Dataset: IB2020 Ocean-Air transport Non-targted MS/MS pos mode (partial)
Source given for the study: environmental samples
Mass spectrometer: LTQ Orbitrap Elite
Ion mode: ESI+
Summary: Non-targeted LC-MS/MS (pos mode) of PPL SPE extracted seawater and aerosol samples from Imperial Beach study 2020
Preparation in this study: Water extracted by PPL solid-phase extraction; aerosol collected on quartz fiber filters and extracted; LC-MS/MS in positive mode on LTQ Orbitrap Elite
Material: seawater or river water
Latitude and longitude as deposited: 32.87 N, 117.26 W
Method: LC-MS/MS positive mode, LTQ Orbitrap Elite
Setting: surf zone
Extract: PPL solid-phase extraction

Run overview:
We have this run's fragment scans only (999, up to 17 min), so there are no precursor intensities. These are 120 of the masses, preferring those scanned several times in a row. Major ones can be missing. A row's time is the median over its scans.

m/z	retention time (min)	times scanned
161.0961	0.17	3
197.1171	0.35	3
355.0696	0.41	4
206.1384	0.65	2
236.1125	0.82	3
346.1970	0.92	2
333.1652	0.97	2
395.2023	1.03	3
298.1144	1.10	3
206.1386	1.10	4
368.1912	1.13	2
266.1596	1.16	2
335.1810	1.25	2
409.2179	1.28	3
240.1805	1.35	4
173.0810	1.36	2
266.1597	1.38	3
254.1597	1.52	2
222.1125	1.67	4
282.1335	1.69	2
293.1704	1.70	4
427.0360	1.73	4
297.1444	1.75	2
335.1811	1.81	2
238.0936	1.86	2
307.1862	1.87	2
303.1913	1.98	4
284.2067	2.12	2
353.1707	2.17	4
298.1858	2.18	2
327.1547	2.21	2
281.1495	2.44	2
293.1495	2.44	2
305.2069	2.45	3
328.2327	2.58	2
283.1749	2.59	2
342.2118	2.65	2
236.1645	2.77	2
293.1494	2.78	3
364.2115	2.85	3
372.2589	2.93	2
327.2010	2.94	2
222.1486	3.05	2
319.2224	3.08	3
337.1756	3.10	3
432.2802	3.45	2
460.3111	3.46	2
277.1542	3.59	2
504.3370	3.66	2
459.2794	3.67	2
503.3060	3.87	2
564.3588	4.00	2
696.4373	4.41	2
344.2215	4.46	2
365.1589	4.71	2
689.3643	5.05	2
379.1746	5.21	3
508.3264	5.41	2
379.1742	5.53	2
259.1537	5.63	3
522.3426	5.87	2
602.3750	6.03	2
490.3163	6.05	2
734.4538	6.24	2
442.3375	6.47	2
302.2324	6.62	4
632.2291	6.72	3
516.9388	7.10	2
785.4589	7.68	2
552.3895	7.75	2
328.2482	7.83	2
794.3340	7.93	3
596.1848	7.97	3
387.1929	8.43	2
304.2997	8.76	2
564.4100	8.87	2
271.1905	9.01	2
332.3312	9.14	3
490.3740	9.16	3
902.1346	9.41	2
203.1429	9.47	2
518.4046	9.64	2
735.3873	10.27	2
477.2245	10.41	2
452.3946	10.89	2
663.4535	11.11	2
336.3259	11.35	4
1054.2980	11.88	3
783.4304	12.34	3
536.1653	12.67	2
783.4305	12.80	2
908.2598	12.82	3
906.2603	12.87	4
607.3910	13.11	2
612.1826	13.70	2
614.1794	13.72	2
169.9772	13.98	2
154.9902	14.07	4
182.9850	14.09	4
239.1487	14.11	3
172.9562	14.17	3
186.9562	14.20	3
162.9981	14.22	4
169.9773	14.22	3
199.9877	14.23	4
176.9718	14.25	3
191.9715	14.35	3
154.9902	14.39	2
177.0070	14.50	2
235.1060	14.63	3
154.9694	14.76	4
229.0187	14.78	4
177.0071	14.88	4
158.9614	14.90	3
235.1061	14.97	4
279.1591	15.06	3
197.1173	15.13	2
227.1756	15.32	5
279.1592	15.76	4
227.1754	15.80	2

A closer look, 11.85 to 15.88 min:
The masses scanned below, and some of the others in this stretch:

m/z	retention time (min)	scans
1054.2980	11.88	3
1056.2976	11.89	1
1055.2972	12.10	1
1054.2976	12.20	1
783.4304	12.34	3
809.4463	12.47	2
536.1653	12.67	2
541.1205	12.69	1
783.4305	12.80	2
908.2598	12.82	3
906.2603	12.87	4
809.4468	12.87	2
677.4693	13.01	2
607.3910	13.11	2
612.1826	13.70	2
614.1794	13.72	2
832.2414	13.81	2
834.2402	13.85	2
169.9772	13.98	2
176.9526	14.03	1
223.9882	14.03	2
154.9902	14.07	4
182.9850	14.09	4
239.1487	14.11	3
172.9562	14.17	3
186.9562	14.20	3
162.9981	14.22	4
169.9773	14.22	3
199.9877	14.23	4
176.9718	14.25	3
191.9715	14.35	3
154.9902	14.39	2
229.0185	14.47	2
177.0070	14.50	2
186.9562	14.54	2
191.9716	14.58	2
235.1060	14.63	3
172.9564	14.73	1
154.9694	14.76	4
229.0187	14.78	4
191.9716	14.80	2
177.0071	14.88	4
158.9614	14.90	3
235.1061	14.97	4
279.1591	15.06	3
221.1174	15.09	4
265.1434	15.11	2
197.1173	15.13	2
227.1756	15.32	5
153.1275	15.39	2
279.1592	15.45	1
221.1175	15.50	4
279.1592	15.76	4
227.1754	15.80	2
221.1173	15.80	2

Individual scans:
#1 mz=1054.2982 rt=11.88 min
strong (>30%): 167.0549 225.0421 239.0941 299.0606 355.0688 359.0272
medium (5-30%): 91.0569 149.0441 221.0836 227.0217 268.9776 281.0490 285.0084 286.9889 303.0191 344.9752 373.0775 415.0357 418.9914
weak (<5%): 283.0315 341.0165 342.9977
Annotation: Reads as siloxane background ion.

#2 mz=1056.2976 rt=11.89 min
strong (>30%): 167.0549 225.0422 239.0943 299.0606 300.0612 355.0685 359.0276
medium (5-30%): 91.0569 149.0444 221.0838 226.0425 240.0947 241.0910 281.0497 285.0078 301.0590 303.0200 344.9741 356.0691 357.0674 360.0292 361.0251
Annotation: Reads as siloxane background ion.

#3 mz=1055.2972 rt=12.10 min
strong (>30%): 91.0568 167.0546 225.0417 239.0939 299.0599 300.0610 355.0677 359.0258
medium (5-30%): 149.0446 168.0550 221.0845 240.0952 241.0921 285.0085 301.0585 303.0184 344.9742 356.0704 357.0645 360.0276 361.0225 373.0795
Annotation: Reads as siloxane background ion.

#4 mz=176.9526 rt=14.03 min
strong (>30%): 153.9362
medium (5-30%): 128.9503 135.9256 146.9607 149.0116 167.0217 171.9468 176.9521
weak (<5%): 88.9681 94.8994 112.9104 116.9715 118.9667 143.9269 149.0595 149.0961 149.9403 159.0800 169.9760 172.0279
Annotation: Reads as inorganic or metal-containing ion.

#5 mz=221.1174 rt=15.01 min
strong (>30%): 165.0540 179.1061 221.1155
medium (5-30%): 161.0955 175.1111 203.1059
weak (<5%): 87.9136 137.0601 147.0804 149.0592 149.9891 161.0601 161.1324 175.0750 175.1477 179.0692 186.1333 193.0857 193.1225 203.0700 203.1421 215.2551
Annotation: Ion C13H17O3+, likely [M+H]+ of C13H16O3; structure open.

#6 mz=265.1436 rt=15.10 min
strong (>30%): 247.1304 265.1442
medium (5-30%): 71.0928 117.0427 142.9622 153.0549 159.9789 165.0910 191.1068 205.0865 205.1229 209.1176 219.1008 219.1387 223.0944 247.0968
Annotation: Tentative composition C15H21O4+.

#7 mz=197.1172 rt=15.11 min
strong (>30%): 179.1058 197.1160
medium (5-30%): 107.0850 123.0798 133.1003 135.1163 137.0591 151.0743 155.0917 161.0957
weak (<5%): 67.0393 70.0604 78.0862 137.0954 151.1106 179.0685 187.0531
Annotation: [M+H]+ of C11H16O3; probably Loliolide, CC1(C)CC(O)CC2(C)OC(=O)C=C12 or a near isomer.
Ranked candidates for C11H16O3 [M+H]+: Loliolide, CC1(C)CC(O)CC2(C)OC(=O)C=C12 0.44 | something else 0.56

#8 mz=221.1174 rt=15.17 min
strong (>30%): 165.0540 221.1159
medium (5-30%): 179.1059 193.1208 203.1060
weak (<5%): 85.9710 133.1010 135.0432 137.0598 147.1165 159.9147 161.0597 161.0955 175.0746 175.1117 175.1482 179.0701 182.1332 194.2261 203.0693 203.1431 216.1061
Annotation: Ion C13H17O3+, likely [M+H]+ of C13H16O3; structure open.

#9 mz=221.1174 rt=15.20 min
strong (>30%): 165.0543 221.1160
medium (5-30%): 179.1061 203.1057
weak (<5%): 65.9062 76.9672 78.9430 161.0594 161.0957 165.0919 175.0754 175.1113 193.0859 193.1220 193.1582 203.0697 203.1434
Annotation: Ion C13H17O3+, likely [M+H]+ of C13H16O3; structure open.

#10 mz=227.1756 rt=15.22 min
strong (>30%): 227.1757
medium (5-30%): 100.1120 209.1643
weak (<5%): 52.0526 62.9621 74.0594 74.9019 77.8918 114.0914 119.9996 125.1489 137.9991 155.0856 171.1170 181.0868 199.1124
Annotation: Ion C12H23N2O2+, likely [M+H]+ of C12H22N2O2; structure open. This scan alone may not settle the call.

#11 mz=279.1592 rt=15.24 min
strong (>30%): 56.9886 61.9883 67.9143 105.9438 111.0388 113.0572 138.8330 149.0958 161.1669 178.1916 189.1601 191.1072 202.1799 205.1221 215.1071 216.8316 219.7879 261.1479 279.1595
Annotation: Tentative composition C16H23O4+.

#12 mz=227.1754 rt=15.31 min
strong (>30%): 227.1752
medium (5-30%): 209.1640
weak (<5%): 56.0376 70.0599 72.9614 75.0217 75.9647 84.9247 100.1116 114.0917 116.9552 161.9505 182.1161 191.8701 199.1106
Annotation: Ion C12H23N2O2+, likely [M+H]+ of C12H22N2O2; structure open.

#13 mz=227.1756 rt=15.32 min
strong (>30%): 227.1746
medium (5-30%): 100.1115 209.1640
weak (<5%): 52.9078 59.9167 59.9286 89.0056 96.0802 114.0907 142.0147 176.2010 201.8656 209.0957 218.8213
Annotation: Ion C12H23N2O2+, likely [M+H]+ of C12H22N2O2; structure open. This scan alone may not settle the call.
Ranked candidates for C12H22N2O2 [M+H]+: 1,8-diazacyclotetradeca-7,14-diene-7,14-diol, OC1=NCCCCCC(O)=NCCCCC1 0.20 | 1,8-diazacyclotetradecane-2,7-dione, O=C1CCCCC(=O)NCCCCCCN1 0.04 | something else 0.76

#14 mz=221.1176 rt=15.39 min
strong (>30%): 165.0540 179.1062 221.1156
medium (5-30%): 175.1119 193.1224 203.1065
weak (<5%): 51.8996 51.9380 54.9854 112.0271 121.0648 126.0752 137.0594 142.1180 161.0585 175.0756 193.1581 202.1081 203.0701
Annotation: Ion C13H17O3+, likely [M+H]+ of C13H16O3; structure open.

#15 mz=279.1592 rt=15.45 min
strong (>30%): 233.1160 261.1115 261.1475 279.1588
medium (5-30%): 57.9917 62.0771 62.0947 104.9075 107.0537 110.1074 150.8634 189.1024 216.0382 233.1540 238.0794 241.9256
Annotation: Tentative composition C16H23O4+.

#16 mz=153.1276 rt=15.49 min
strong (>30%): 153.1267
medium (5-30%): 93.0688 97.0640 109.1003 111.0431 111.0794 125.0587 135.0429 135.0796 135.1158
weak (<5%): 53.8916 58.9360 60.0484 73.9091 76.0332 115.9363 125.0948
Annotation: Ion C10H17O+, likely [M+H]+ of C10H16O; structure open.

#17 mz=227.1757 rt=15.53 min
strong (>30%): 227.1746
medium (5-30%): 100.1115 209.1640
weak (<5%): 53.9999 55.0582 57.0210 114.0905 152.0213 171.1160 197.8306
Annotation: The ion is C12H23N2O2+. This scan alone may not settle the call.

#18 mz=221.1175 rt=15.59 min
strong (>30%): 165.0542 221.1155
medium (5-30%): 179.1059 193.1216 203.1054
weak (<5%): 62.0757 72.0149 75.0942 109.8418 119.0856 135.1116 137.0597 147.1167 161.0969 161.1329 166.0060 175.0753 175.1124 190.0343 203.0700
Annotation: Ion C13H17O3+, likely [M+H]+ of C13H16O3; structure open.

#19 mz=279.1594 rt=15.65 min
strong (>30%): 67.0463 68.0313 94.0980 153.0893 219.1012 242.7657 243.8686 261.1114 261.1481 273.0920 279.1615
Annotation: The ion is C16H23O4+. This scan alone may not settle the call.

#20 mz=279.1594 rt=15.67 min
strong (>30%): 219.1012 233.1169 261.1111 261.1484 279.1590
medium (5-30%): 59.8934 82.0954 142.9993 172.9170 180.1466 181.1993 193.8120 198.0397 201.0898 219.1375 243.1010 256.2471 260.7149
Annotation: Tentative composition C16H23O4+.

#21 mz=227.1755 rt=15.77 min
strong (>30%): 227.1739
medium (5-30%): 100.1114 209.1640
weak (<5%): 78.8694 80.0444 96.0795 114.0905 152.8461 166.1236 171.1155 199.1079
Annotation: Ion C12H23N2O2+, likely [M+H]+ of C12H22N2O2; structure open. This scan alone may not settle the call.
Ranked candidates for C12H22N2O2 [M+H]+: 1,8-diazacyclotetradeca-7,14-diene-7,14-diol, OC1=NCCCCCC(O)=NCCCCC1 0.20 | 1,8-diazacyclotetradecane-2,7-dione, O=C1CCCCC(=O)NCCCCCCN1 0.04 | something else 0.76

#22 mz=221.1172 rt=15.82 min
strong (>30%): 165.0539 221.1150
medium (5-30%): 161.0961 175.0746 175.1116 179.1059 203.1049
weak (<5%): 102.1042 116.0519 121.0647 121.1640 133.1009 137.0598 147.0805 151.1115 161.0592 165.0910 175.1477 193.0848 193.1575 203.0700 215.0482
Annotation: Ion C13H17O3+, likely [M+H]+ of C13H16O3; structure open.

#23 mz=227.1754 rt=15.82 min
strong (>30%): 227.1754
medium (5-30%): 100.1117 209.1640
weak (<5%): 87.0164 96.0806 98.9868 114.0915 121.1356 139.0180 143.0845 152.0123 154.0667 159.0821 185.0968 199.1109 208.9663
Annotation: The ion is C12H23N2O2+. This scan alone may not settle the call.

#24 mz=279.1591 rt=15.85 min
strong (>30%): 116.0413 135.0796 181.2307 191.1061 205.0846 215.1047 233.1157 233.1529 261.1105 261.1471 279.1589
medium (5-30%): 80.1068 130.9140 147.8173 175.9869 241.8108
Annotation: The ion is C16H23O4+.

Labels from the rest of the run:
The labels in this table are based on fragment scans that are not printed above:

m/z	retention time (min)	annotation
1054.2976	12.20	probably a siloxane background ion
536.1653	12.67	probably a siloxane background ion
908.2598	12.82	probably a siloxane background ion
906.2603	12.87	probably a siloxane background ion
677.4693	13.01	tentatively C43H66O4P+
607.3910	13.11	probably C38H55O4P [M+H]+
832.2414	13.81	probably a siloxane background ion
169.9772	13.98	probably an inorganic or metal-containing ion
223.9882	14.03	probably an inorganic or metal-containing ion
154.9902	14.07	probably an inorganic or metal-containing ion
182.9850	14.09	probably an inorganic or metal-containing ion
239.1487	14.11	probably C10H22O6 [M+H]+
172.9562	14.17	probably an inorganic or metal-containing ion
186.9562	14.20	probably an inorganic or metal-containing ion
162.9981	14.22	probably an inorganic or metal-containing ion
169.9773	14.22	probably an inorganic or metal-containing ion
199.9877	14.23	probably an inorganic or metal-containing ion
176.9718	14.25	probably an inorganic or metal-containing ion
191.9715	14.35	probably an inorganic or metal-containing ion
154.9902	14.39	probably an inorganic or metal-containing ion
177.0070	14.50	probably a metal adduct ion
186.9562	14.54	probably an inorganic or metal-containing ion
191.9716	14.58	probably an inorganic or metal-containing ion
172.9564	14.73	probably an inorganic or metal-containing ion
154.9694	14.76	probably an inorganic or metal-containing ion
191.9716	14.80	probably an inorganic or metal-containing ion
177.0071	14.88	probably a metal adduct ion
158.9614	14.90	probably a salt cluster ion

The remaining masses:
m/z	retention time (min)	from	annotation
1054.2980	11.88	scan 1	probably a siloxane background ion
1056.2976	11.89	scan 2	probably a siloxane background ion
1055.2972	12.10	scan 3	probably a siloxane background ion
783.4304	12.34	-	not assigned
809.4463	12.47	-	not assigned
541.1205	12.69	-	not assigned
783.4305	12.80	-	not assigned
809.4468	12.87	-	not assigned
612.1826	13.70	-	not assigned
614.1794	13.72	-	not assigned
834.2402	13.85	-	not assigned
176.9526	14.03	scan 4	probably an inorganic or metal-containing ion
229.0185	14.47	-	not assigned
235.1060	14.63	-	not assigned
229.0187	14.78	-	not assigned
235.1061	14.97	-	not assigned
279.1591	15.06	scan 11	tentatively C16H23O4+
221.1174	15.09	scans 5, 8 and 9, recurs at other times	probably C13H16O3 [M+H]+ (perhaps background, or a peak's tail)
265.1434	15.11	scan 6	tentatively C15H21O4+
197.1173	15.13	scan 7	likely Loliolide or an isomer, C11H16O3 [M+H]+
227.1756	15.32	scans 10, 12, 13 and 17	probably C12H22N2O2 [M+H]+
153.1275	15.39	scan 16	probably C10H16O [M+H]+
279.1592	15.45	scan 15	tentatively C16H23O4+
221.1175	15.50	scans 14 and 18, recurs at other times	probably C13H16O3 [M+H]+ (perhaps background, or a peak's tail)
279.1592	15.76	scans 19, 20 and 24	probably C16H23O4+
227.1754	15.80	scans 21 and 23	probably C12H22N2O2 [M+H]+
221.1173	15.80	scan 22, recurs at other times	probably C13H16O3 [M+H]+ (perhaps background, or a peak's tail)